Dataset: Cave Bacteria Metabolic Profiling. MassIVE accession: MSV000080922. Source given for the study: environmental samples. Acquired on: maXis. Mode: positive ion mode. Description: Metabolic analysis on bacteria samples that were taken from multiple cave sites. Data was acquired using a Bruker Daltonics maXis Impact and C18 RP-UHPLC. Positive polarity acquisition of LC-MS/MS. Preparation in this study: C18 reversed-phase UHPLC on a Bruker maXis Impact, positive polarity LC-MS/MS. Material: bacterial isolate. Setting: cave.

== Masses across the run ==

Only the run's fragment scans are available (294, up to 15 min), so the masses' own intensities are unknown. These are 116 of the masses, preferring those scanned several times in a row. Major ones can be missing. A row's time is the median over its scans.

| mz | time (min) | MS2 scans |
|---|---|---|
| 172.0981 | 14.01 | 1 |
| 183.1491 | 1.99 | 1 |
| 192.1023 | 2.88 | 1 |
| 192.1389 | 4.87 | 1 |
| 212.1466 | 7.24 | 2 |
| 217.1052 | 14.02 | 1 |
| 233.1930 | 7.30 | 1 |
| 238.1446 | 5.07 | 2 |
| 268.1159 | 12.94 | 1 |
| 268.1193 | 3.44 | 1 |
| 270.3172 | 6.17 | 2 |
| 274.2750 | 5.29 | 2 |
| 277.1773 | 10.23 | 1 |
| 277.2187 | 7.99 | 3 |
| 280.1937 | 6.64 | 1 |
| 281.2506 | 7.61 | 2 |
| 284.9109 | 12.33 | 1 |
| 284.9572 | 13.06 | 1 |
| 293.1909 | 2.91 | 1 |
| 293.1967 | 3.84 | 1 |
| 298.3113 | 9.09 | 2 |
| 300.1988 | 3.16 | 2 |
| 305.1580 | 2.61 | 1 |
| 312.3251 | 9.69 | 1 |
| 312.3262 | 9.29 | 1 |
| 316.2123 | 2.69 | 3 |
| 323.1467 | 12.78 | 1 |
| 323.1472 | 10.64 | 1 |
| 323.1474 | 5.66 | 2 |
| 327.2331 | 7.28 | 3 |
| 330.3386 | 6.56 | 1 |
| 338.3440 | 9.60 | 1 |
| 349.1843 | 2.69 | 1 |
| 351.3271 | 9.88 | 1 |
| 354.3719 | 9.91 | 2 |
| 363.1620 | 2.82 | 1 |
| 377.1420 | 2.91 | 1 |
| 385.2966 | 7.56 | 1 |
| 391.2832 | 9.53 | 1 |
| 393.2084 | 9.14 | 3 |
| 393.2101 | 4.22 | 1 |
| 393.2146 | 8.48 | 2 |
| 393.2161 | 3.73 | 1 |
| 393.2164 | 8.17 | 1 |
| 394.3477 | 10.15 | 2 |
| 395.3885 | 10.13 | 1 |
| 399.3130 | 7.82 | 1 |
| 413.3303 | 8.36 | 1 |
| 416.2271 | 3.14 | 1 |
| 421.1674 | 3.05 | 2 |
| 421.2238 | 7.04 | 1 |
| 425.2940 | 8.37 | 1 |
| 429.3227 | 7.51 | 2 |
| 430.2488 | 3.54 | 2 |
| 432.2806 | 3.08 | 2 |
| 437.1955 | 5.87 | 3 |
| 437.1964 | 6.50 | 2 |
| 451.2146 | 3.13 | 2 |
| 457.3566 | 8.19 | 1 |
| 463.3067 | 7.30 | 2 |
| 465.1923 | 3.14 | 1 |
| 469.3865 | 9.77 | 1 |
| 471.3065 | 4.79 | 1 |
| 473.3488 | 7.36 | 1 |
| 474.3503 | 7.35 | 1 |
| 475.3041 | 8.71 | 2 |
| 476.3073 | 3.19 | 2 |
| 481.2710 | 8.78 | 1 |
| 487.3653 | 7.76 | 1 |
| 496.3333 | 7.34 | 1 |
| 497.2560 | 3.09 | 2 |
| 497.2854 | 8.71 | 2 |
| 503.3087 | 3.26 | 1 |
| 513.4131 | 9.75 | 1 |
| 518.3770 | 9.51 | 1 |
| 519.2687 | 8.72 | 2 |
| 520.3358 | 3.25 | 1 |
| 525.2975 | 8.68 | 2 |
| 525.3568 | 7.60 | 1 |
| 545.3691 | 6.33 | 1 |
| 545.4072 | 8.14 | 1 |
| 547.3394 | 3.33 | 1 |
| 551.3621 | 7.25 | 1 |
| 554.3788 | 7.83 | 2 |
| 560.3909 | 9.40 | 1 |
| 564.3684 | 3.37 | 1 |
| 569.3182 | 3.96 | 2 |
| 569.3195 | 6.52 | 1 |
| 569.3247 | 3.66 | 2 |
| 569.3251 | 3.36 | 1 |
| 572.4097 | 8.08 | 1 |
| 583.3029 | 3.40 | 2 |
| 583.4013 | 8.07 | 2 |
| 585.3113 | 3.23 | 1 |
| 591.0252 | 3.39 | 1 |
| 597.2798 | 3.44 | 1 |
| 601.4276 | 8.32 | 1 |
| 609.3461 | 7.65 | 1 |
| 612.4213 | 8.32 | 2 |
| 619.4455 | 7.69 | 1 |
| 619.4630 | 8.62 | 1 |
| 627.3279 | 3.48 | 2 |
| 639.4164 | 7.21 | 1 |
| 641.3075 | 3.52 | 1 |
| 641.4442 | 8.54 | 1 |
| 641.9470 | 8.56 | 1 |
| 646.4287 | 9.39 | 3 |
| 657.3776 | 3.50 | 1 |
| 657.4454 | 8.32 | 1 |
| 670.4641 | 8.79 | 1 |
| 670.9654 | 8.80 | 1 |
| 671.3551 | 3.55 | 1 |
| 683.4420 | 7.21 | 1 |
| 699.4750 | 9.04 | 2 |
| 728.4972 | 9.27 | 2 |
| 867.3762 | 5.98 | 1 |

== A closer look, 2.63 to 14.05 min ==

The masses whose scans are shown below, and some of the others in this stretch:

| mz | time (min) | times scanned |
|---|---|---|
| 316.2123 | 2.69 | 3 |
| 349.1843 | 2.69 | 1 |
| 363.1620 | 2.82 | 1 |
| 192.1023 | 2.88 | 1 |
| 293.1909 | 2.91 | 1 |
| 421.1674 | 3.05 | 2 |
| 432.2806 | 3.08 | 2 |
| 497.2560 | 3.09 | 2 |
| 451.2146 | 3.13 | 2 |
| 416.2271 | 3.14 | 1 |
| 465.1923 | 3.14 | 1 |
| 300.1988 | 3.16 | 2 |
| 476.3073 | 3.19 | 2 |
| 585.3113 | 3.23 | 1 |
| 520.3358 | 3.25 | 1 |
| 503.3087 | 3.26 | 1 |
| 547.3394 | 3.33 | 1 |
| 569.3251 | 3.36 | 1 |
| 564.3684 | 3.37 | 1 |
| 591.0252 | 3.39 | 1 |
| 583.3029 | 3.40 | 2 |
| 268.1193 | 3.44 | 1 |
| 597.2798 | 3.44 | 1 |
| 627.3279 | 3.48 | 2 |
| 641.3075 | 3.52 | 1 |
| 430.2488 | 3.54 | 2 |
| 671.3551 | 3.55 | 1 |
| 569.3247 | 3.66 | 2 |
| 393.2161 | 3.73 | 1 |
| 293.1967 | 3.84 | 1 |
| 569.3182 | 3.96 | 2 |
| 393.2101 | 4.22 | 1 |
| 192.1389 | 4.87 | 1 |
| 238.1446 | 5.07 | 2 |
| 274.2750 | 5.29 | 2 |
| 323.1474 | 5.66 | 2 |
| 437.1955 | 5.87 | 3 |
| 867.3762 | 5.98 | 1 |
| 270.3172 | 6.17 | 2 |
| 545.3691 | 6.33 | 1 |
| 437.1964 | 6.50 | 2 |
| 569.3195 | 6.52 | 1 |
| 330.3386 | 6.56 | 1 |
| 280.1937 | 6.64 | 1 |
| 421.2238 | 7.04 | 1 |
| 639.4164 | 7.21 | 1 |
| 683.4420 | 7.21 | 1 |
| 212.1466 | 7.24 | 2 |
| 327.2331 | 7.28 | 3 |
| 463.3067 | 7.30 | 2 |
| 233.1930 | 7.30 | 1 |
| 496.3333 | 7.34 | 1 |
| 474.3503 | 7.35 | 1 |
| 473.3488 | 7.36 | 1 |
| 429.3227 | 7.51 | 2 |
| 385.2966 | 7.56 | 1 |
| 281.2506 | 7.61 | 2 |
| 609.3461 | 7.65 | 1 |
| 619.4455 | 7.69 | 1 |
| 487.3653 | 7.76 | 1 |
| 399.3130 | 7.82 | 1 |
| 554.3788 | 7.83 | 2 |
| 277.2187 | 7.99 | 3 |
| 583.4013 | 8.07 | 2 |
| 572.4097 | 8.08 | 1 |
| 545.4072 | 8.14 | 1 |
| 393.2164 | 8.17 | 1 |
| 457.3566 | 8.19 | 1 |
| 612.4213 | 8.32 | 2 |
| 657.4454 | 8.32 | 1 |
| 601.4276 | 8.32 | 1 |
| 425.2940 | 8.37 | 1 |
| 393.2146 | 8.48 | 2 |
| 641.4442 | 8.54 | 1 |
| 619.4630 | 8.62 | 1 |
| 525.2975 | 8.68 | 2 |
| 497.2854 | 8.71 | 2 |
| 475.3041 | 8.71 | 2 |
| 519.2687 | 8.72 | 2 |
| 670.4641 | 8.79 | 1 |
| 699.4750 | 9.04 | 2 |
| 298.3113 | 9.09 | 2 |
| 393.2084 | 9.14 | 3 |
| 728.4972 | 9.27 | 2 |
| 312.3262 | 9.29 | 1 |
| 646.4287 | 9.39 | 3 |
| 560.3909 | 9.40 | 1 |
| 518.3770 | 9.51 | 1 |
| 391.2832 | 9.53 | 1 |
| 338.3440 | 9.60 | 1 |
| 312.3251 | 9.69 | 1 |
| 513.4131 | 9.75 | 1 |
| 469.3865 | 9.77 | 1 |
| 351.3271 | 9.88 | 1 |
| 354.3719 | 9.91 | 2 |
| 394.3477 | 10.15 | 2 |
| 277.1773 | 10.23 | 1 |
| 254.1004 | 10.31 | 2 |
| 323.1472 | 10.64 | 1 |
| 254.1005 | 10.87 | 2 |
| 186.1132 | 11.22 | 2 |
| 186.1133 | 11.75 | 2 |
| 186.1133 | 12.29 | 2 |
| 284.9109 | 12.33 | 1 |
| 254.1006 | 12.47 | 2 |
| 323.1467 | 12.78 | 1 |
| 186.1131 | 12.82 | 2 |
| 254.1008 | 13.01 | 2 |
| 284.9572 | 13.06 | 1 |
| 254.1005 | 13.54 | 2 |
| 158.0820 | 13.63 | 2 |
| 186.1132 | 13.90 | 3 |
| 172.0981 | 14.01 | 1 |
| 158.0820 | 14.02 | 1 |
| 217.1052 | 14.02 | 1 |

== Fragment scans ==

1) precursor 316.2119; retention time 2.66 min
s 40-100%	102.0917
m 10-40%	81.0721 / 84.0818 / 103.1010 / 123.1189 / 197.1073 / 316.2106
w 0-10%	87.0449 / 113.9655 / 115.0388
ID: C16H30NO5+; most likely C16H29NO5 as [M+H]+. No structure assigned. This scan alone may not settle the call.
Possible structures for C16H29NO5 [M+H]+ (probability): COC(=O)CCC(=O)OCCN1C(C)(C)CC(O)CC1(C)C 9%; CC1(C)CC(OC(=O)CCCC(=O)O)CC(C)(C)N1CCO (in silico) 3%; not listed 88%
Peak assignments: m/z 316.2106 C16H30NO5+ precursor; m/z 115.0388 C5H7O3+; m/z 102.0917 C5H12NO+; m/z 87.0449 C4H7O2+; m/z 84.0818 C5H10N+

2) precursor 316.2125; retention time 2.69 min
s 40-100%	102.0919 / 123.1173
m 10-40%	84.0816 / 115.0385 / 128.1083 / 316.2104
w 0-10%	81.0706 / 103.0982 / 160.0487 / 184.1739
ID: C16H30NO5+; most likely C16H29NO5 as [M+H]+. No structure assigned.
Possible structures for C16H29NO5 [M+H]+ (probability): COC(=O)CCC(=O)OCCN1C(C)(C)CC(O)CC1(C)C 11%; CC1(C)CC(OC(=O)CCCC(=O)O)CC(C)(C)N1CCO (in silico) 3%; COC(=O)CCC(=O)OC1CC(C)(C)N(CCO)C(C)(C)C1 (in silico) 3%; not listed 83%
Peak assignments: m/z 316.2104 C16H30NO5+ precursor; m/z 128.1083 C7H14NO+; m/z 123.1173 C9H15+; m/z 115.0385 C5H7O3+; m/z 102.0919 C5H12NO+; m/z 84.0816 C5H10N+; m/z 81.0706 C6H9+

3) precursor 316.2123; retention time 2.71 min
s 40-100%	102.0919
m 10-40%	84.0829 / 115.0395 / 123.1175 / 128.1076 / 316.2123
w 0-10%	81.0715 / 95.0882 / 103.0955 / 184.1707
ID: C16H30NO5+; most likely C16H29NO5 as [M+H]+. No structure assigned. Class: Fatty Acyls.
Possible structures for C16H29NO5 [M+H]+ (probability): COC(=O)CCC(=O)OCCN1C(C)(C)CC(O)CC1(C)C 11%; CC1(C)CC(OC(=O)CCCC(=O)O)CC(C)(C)N1CCO (in silico) 3%; COC(=O)CCC(=O)OC1CC(C)(C)N(CCO)C(C)(C)C1 (in silico) 3%; not listed 83%
Peak assignments: m/z 316.2123 C16H30NO5+ precursor; m/z 128.1076 C7H14NO+; m/z 123.1175 C9H15+; m/z 115.0395 C5H7O3+; m/z 102.0919 C5H12NO+; m/z 81.0715 C6H9+

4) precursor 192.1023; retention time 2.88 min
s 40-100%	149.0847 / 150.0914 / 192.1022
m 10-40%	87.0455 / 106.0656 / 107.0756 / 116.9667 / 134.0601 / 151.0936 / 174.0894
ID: Ion formula C11H14NO2+; adduct and structure open.

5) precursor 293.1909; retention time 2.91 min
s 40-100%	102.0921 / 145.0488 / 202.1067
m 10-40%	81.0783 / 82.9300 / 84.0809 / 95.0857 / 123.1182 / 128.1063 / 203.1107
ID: By mass alone: 123.1182 C9H15+, 84.0809 C5H10N+.

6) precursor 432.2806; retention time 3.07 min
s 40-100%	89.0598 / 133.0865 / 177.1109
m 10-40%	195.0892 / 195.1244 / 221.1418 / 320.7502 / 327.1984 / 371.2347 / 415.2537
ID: Ion formula C18H42NO10+; adduct and structure open. This scan alone may not settle the call.
Peak assignments: m/z 415.2537 C18H39O10+; m/z 327.1984 C14H31O8+; m/z 195.1244 C8H19O5+; m/z 177.1109 C8H17O4+; m/z 133.0865 C6H13O3+; m/z 89.0598 C4H9O2+

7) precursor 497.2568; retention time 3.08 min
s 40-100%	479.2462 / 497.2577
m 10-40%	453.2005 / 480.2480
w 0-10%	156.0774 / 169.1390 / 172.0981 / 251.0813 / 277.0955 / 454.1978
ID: Ion formula probably C23H37N4O8+. Another ion of the same compound would help confirm this.
Peak assignments: m/z 497.2577 C23H37N4O8+ precursor; m/z 479.2462 C23H35N4O7+; m/z 453.2005 C20H29N4O8+; m/z 277.0955 C12H13N4O4+; m/z 251.0813 C15H11N2O2+; m/z 172.0981 C8H14NO3+; m/z 156.0774 C6H10N3O2+

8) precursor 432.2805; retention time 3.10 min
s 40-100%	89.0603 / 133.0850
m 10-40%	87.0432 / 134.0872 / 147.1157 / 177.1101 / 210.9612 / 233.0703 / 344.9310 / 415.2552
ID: Ion formula C18H42NO10+; adduct and structure open. This scan alone may not settle the call.
Peak assignments: m/z 415.2552 C18H39O10+; m/z 147.1157 C11H15+; m/z 133.0850 C6H13O3+; m/z 89.0603 C4H9O2+; m/z 87.0432 C4H7O2+

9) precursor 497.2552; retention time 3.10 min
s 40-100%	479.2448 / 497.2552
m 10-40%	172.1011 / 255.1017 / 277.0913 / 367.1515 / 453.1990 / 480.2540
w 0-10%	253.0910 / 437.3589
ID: Ion formula probably C23H37N4O8+. Another ion of the same compound would help confirm this.
Peak assignments: m/z 497.2552 C23H37N4O8+ precursor; m/z 479.2448 C23H35N4O7+; m/z 453.1990 C20H29N4O8+; m/z 255.1017 C16H15O3+

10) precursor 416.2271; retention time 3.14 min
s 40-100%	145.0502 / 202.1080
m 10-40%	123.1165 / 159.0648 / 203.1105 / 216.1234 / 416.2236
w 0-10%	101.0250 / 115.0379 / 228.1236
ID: C20H34NO8+; most likely C20H33NO8 as [M+H]+. No structure assigned. This scan alone may not settle the call.
Peak assignments: m/z 416.2236 C20H34NO8+ precursor; m/z 228.1236 C11H18NO4+; m/z 216.1234 C10H18NO4+; m/z 202.1080 C9H16NO4+; m/z 159.0648 C7H11O4+; m/z 145.0502 C6H9O4+; m/z 123.1165 C9H15+; m/z 115.0379 C5H7O3+; m/z 101.0250 C4H5O3+

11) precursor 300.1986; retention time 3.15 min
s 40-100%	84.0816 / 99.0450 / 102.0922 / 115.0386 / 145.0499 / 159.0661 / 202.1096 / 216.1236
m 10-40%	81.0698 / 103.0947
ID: Likely magnesium adduct ion: MgC12H31NO4Na+.

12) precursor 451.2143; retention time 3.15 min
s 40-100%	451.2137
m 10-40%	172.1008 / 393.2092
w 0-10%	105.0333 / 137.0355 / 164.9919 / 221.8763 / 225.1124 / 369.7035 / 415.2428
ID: Tentative formulas, best first: C27H32ClN2O2+, score 0.09.

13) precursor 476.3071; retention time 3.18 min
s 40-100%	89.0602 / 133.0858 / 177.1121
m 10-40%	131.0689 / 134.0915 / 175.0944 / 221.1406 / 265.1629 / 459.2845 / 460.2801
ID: Likely decaethylene glycol, OCCOCCOCCOCCOCCOCCOCCOCCOCCOCCO (C20H42O11, [M+NH4]+). Class: Organooxygen compounds.
Possible structures for C20H42O11 [M+NH4]+ (probability): decaethylene glycol, OCCOCCOCCOCCOCCOCCOCCOCCOCCOCCO 85%; not listed 15%
Peak assignments: m/z 460.2801 C19H42NO11+; m/z 459.2845 C20H43O11+; m/z 177.1121 C8H17O4+ (*CCOCCOCCOCCO); m/z 133.0858 C6H13O3+ (*CCOCCOCCO); m/z 131.0689 C6H11O3+; m/z 89.0602 C4H9O2+ (*CCOCCO)

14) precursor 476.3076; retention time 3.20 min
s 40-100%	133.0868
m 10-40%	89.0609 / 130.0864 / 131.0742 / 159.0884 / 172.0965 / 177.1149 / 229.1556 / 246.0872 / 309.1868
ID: Likely decaethylene glycol, OCCOCCOCCOCCOCCOCCOCCOCCOCCOCCO (C20H42O11, [M+NH4]+).

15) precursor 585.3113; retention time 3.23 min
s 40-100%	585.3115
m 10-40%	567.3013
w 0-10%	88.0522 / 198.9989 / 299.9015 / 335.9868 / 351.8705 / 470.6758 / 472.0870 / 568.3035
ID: Neutral losses: H2O to 567.3013.

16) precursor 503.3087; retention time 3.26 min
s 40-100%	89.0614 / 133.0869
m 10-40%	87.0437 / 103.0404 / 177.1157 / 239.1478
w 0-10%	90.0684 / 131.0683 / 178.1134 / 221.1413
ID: Likely undecaethylene glycol, OCCOCCOCCOCCOCCOCCOCCOCCOCCOCCOCCO (C22H46O12, [M+H]+). Class: Organooxygen compounds.
Possible structures for C22H46O12 [M+H]+ (probability): undecaethylene glycol, OCCOCCOCCOCCOCCOCCOCCOCCOCCOCCOCCO 85%; not listed 15%
Peak assignments: m/z 239.1478 C10H23O6+ (*OCCOCCOCCOCCOCCO); m/z 133.0869 C6H13O3+ (*CCOCCOCCO); m/z 103.0404 C4H7O3+; m/z 89.0614 C4H9O2+ (*CCOCCO); m/z 87.0437 C4H7O2+

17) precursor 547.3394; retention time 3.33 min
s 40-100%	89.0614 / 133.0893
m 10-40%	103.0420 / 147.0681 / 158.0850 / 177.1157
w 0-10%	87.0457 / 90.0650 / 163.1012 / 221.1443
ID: By mass alone: 89.0614 C4H9O2+, 87.0457 C4H7O2+.

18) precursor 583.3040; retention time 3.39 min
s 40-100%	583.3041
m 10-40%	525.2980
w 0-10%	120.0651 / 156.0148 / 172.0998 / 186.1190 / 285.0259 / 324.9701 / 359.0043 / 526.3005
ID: By mass alone: 120.0651 C4H10NO3+.

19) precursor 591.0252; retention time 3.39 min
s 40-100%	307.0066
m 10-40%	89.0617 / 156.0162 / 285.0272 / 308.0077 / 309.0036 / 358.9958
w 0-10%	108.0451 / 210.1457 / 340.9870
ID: By mass alone: 89.0617 C4H9O2+.

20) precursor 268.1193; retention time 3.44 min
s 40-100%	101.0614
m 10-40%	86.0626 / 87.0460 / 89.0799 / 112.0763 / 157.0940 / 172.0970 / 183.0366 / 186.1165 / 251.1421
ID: By mass alone: 101.0614 C5H9O2+, 87.0460 C4H7O2+.

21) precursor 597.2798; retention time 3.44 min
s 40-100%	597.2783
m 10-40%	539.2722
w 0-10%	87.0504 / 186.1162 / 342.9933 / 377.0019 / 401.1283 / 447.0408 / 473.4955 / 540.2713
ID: Ion formula probably C28H42KN6O6+. Another ion of the same compound would help confirm this.
Peak assignments: m/z 597.2783 C28H42KN6O6+ precursor; m/z 539.2722 C26H40KN6O4+

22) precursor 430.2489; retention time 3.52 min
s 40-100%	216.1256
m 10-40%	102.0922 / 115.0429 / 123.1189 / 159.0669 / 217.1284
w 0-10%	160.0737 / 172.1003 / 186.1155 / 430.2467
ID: Likely COC(=O)CCC(=O)OCCN1C(C)(C)CC(OC(=O)CCC(=O)OC)CC1(C)C (C21H35NO8, [M+H]+).
Possible structures for C21H35NO8 [M+H]+ (probability): COC(=O)CCC(=O)OCCN1C(C)(C)CC(OC(=O)CCC(=O)OC)CC1(C)C 74%; not listed 26%
Peak assignments: m/z 430.2467 C21H36NO8+ precursor; m/z 216.1256 C10H18NO4+; m/z 159.0669 C7H11O4+ (*CCOC(=O)CCC(=O)OC); m/z 102.0922 C5H12NO+

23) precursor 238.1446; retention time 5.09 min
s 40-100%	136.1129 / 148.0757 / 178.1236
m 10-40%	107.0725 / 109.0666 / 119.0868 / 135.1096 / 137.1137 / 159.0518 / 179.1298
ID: Ion formula probably C13H20NO3+.
Peak assignments: m/z 178.1236 C11H16NO+; m/z 148.0757 C9H10NO+; m/z 136.1129 C9H14N+; m/z 119.0868 C9H11+; m/z 109.0666 C7H9O+

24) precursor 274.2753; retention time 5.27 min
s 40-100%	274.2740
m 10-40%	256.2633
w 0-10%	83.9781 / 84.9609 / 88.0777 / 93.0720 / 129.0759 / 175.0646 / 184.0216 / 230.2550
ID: Ion formula probably C16H36NO2+.

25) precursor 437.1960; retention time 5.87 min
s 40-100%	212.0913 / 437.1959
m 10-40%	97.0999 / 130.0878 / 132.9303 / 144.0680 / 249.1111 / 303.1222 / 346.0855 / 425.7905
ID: Ion formula probably C24H30NaO6+. Another ion of the same compound would help confirm this.

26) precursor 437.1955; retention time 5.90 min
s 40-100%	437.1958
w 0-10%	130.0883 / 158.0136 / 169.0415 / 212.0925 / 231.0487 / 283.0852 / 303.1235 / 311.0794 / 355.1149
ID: Ion formula probably C24H30NaO6+. Another ion of the same compound would help confirm this.

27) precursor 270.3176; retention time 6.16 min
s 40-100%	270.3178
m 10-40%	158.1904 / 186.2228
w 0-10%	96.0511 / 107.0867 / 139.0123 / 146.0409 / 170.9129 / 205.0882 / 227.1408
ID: Ion formula probably C18H40N+. This scan alone may not settle the call.

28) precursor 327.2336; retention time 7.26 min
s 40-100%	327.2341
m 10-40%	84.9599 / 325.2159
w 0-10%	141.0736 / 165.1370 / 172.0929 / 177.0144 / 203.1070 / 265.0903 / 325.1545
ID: Ion formula probably C22H31O2+. This scan alone may not settle the call.

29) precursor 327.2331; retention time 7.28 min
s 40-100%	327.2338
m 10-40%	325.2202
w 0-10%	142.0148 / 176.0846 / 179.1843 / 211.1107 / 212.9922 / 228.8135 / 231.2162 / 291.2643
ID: Ion formula probably C22H31O2+. This scan alone may not settle the call.

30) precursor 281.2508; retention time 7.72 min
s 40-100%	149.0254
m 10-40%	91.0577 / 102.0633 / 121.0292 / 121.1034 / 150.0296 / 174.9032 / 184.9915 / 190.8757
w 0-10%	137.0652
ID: Ion formula probably C18H33O2+. This scan alone may not settle the call. Some main peaks are unassigned, so the spectrum may be mixed.

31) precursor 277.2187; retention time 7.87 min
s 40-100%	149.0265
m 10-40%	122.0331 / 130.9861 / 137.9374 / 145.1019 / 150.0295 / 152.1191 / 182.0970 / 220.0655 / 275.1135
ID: Ion formula probably C18H29O2+. This scan alone may not settle the call. Some main peaks are unassigned, so the spectrum may be mixed.

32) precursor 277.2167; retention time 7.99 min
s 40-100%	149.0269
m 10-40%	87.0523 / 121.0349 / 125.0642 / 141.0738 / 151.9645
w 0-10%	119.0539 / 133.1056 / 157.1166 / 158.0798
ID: Ion formula probably C18H29O2+. This scan alone may not settle the call. Some main peaks are unassigned, so the spectrum may be mixed.

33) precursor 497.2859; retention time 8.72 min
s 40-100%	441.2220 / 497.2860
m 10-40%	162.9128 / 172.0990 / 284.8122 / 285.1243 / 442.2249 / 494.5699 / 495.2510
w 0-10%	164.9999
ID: Neutral losses: C4H8 to 441.2220.

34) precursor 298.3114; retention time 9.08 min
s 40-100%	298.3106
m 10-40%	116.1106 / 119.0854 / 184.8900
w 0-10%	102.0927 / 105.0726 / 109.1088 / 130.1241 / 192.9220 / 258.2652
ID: Ion formula probably C19H40NO+.

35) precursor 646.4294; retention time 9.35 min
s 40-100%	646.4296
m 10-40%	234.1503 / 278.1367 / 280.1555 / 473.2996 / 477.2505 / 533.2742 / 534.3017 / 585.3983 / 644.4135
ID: Ion formula probably C35H61NNaO8+. This scan alone may not settle the call.
Peak assignments: m/z 646.4296 C35H61NNaO8+ precursor; m/z 534.3017 C27H45NNaO8+; m/z 477.2505 C24H38NaO8+; m/z 234.1503 C14H20NO2+

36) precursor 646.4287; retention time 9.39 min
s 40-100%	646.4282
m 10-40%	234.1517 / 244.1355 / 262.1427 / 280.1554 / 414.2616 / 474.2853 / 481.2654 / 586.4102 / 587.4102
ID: C35H61NNaO8+; most likely C35H61NO8 as [M+Na]+. No structure assigned. This scan alone may not settle the call.
Peak assignments: m/z 646.4282 C35H61NNaO8+ precursor; m/z 474.2853 C25H41NNaO6+; m/z 414.2616 C23H37NNaO4+; m/z 244.1355 C15H18NO2+; m/z 234.1517 C14H20NO2+

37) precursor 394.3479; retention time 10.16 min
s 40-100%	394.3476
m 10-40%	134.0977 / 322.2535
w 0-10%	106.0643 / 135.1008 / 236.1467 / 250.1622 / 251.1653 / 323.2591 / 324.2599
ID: Tentatively DODPA, CC(C)(C)CC(C)(C)c1ccc(Nc2ccc(C(C)(C)CC(C)(C)C)cc2)cc1 (C28H43N, [M+H]+). Class: Benzene and substituted derivatives.
Possible structures for C28H43N [M+H]+ (probability): DODPA, CC(C)(C)CC(C)(C)c1ccc(Nc2ccc(C(C)(C)CC(C)(C)C)cc2)cc1 70%; CCCCCC(C)(C)c1ccc(Nc2ccc(C(C)(C)CCCCC)cc2)cc1 12%; CCC(C)(C)C(C)(C)c1ccc(Nc2ccc(C(C)(C)C(C)(C)CC)cc2)cc1 4%; not listed 14%
Peak assignments: m/z 394.3476 C28H44N+ precursor; m/z 322.2535 C23H32N+; m/z 134.0977 C9H12N+; m/z 106.0643 C7H8N+

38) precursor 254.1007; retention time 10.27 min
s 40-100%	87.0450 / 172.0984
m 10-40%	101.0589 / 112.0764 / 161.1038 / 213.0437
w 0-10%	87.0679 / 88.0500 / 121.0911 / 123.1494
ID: C10H17NNaO5+; most likely C10H17NO5 as [M+Na]+. No structure assigned. Class: Carboxylic acids and derivatives. This scan alone may not settle the call.
Possible structures for C10H17NO5 [M+Na]+ (probability): 2-[acetyl(2-acetyloxyethyl)amino]ethyl acetate, CC(=O)OCCN(CCOC(C)=O)C(C)=O 37%; not listed 63%
Peak assignments: m/z 172.0984 C8H14NO3+; m/z 112.0764 C6H10NO+; m/z 101.0589 C5H9O2+; m/z 87.0450 C4H7O2+

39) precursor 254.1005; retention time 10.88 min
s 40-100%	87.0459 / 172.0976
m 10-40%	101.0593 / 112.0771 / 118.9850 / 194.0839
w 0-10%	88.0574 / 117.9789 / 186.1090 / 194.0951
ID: Tentatively 2-[acetyl(2-acetyloxyethyl)amino]ethyl acetate, CC(=O)OCCN(CCOC(C)=O)C(C)=O (C10H17NO5, [M+Na]+).
Possible structures for C10H17NO5 [M+Na]+ (probability): 2-[acetyl(2-acetyloxyethyl)amino]ethyl acetate, CC(=O)OCCN(CCOC(C)=O)C(C)=O 58%; not listed 42%
Peak assignments: m/z 172.0976 C8H14NO3+; m/z 117.9789 C2NO5+; m/z 112.0771 C6H10NO+; m/z 101.0593 C5H9O2+; m/z 87.0459 C4H7O2+

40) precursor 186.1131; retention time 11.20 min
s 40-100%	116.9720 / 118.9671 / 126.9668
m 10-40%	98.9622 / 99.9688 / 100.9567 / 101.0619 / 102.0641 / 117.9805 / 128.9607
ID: Likely inorganic or metal-containing ion. This scan alone may not settle the call.

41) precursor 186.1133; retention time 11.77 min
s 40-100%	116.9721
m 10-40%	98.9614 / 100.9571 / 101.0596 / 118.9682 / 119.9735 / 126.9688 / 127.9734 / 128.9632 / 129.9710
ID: Ion formula probably C9H16NO3+. This spectrum alone may not be enough to confirm it. Some main peaks are unassigned, so the spectrum may be mixed.

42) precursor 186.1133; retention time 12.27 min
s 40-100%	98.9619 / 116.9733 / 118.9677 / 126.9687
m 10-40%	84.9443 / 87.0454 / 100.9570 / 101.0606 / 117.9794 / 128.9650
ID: Ion formula probably C9H16NO3+. This spectrum alone may not be enough to confirm it. Some main peaks are unassigned, so the spectrum may be mixed.

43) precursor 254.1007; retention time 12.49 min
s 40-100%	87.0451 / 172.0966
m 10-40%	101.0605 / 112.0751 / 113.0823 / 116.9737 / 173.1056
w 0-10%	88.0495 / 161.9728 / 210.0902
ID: C10H17NNaO5+; most likely C10H17NO5 as [M+Na]+. No structure assigned. Class: Carboxylic acids and derivatives. This scan alone may not settle the call.
Possible structures for C10H17NO5 [M+Na]+ (probability): 2-[acetyl(2-acetyloxyethyl)amino]ethyl acetate, CC(=O)OCCN(CCOC(C)=O)C(C)=O 37%; not listed 63%
Peak assignments: m/z 172.0966 C8H14NO3+; m/z 101.0605 C5H9O2+; m/z 87.0451 C4H7O2+

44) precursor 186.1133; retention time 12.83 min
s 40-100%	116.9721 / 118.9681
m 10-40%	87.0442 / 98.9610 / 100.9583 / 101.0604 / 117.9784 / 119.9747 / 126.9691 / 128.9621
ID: Ion formula probably C9H16NO3+. This spectrum alone may not be enough to confirm it. Some main peaks are unassigned, so the spectrum may be mixed.

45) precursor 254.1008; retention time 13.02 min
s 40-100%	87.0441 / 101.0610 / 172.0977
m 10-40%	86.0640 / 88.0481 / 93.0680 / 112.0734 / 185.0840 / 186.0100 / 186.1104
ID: C10H17NNaO5+; most likely C10H17NO5 as [M+Na]+. No structure assigned. Class: Carboxylic acids and derivatives. This scan alone may not settle the call.
Possible structures for C10H17NO5 [M+Na]+ (probability): 2-[acetyl(2-acetyloxyethyl)amino]ethyl acetate, CC(=O)OCCN(CCOC(C)=O)C(C)=O 37%; not listed 63%
Peak assignments: m/z 172.0977 C8H14NO3+; m/z 112.0734 C4H11NNaO+; m/z 101.0610 C5H9O2+; m/z 87.0441 C4H7O2+

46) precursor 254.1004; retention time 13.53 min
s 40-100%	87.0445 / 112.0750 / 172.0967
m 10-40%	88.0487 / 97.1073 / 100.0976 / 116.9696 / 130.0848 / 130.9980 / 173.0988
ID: Tentatively 2-[acetyl(2-acetyloxyethyl)amino]ethyl acetate, CC(=O)OCCN(CCOC(C)=O)C(C)=O (C10H17NO5, [M+Na]+).
Possible structures for C10H17NO5 [M+Na]+ (probability): 2-[acetyl(2-acetyloxyethyl)amino]ethyl acetate, CC(=O)OCCN(CCOC(C)=O)C(C)=O 51%; not listed 49%
Peak assignments: m/z 172.0967 C8H14NO3+; m/z 130.9980 C4H3O5+; m/z 130.0848 C6H12NO2+; m/z 87.0445 C4H7O2+

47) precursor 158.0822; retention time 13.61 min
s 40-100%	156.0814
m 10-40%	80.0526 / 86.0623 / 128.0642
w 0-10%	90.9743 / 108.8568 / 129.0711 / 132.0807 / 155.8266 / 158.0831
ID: Ion formula probably C7H12NO3+. This scan alone may not settle the call. Some main peaks are unassigned, so the spectrum may be mixed.

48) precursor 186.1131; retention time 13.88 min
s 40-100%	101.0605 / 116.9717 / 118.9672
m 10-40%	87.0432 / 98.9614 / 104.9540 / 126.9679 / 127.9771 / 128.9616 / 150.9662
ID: Ion formula probably C9H16NO3+. This scan alone may not settle the call. Some main peaks are unassigned, so the spectrum may be mixed.

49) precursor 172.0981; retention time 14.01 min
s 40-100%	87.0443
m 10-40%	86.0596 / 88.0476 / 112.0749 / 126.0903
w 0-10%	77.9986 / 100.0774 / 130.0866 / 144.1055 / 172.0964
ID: Ion formula probably C8H14NO3+. This scan alone may not settle the call.
Peak assignments: m/z 130.0866 C6H12NO2+; m/z 126.0903 C7H12NO+; m/z 112.0749 C6H10NO+; m/z 100.0774 C5H10NO+; m/z 87.0443 C4H7O2+; m/z 86.0596 C4H8NO+; m/z 77.9986 C4NO+

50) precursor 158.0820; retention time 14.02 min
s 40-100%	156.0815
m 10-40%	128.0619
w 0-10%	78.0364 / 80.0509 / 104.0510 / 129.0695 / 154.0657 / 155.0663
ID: Ion formula probably C7H12NO3+. This scan alone may not settle the call. Some main peaks are unassigned, so the spectrum may be mixed.

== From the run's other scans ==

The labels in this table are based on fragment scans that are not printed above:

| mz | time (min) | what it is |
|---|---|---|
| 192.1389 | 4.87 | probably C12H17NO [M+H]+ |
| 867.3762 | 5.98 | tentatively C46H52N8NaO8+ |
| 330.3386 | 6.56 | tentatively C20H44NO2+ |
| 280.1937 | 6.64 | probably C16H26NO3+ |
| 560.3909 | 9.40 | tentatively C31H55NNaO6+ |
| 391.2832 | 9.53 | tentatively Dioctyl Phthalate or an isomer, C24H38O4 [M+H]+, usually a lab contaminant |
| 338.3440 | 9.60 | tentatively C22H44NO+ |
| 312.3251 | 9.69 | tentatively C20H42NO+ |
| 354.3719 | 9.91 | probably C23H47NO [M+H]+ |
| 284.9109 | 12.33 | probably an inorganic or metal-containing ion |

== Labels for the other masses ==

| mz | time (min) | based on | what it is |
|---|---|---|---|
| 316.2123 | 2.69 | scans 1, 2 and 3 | probably C16H29NO5 [M+H]+ |
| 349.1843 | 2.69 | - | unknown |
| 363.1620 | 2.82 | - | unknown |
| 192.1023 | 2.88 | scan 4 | probably C11H14NO2+ |
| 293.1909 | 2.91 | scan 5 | unknown |
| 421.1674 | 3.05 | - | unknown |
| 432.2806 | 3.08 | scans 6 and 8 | probably C18H42NO10+ |
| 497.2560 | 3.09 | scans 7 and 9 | tentatively C23H37N4O8+ |
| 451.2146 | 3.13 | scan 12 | unknown |
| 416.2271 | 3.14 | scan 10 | probably C20H33NO8 [M+H]+ |
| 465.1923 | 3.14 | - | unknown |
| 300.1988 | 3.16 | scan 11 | probably a magnesium adduct ion |
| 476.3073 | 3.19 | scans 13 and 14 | likely decaethylene glycol, C20H42O11 [M+NH4]+, usually a lab contaminant |
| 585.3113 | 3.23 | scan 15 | unknown |
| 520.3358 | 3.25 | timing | probably [M+NH4]+ of the molecule that gives 503.3087 (likely undecaethylene glycol), usually a lab contaminant |
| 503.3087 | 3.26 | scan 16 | likely undecaethylene glycol, C22H46O12 [M+H]+, usually a lab contaminant |
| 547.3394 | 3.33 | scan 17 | unknown |
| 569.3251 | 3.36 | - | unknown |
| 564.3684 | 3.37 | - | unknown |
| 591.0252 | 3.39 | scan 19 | unknown |
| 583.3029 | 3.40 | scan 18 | unknown |
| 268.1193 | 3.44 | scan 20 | unknown |
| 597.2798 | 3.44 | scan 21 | tentatively C28H42KN6O6+ |
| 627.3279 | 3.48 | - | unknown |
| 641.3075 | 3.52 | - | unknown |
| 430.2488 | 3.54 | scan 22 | likely COC(=O)CCC(=O)OCCN1C(C)(C)CC(OC(=O)CCC(=O)OC)CC1(C)C, C21H35NO8 [M+H]+, usually a lab contaminant |
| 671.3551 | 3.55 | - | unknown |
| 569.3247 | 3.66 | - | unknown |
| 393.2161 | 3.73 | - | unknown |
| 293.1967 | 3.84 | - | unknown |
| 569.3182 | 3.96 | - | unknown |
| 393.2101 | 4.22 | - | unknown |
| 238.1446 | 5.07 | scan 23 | tentatively C13H20NO3+ |
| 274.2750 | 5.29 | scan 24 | tentatively C16H36NO2+ |
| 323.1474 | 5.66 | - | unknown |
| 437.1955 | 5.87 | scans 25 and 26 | tentatively C24H30NaO6+ |
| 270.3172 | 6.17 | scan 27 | tentatively C18H40N+ |
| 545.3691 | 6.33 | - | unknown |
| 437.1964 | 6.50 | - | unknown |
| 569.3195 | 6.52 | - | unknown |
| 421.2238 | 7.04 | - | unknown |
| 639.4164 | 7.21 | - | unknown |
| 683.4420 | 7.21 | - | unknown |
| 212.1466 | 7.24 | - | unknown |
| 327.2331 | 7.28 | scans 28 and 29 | tentatively C22H31O2+ |
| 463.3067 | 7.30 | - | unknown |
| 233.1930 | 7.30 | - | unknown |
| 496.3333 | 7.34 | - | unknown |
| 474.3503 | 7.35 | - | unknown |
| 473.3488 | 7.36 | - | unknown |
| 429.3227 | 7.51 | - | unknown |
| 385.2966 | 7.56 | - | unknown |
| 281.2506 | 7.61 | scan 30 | tentatively C18H33O2+ (the spectrum may be mixed) |
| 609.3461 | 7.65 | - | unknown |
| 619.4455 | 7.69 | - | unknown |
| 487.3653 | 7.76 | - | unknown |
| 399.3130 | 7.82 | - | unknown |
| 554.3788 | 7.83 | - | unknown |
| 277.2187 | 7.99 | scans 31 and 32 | tentatively C18H29O2+ (the spectrum may be mixed) |
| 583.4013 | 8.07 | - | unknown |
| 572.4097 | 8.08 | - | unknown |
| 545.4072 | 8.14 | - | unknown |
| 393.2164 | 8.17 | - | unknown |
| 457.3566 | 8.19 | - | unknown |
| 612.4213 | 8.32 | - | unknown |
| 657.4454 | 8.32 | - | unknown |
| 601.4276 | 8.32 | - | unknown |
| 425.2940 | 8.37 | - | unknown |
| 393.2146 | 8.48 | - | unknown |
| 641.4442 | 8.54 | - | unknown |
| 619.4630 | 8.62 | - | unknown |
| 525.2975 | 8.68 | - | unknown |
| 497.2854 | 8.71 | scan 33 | unknown |
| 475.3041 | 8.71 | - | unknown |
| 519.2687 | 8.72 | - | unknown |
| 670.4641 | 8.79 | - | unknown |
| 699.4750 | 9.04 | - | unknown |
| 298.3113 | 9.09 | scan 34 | tentatively C19H40NO+ |
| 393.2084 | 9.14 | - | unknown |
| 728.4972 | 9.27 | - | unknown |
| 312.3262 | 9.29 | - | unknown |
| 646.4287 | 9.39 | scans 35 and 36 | probably C35H61NO8 [M+Na]+ |
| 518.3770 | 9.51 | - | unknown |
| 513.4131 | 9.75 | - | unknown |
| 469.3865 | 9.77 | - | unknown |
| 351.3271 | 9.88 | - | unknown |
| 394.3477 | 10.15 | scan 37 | tentatively DODPA, C28H43N [M+H]+, usually a lab contaminant |
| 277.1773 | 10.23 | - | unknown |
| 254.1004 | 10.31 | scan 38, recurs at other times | probably C10H17NO5 [M+Na]+ (perhaps background, or a peak's tail) |
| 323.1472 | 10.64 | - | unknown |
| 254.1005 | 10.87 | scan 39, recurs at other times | tentatively 2-[acetyl(2-acetyloxyethyl)amino]ethyl acetate, C10H17NO5 [M+Na]+, usually a lab contaminant (perhaps background, or a peak's tail) |
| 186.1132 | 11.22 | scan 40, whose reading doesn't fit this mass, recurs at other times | unknown (perhaps background, or a peak's tail) |
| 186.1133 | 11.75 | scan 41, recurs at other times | tentatively C9H16NO3+ (the spectrum may be mixed) (perhaps background, or a peak's tail) |
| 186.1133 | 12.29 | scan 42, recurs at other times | tentatively C9H16NO3+ (the spectrum may be mixed) (perhaps background, or a peak's tail) |
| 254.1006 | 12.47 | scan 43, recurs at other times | probably C10H17NO5 [M+Na]+ (perhaps background, or a peak's tail) |
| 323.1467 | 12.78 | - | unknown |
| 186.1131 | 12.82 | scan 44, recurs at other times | tentatively C9H16NO3+ (the spectrum may be mixed) (perhaps background, or a peak's tail) |
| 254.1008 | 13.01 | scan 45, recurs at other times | probably C10H17NO5 [M+Na]+ (perhaps background, or a peak's tail) |
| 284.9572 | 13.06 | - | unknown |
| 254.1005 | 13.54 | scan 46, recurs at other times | tentatively 2-[acetyl(2-acetyloxyethyl)amino]ethyl acetate, C10H17NO5 [M+Na]+, usually a lab contaminant (perhaps background, or a peak's tail) |
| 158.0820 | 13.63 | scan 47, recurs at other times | tentatively C7H12NO3+ (the spectrum may be mixed) (perhaps background, or a peak's tail) |
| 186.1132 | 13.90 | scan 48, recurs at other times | tentatively C9H16NO3+ (the spectrum may be mixed) (perhaps background, or a peak's tail) |
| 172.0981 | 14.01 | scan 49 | tentatively C8H14NO3+ |
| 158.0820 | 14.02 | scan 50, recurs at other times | tentatively C7H12NO3+ (the spectrum may be mixed) (perhaps background, or a peak's tail) |
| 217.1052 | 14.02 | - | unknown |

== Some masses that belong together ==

- At 3.26 min, 2 masses probably come from one molecule, likely undecaethylene glycol (C22H46O12), usually a lab contaminant: 503.3087 [M+H]+ and 520.3358 [M+NH4]+.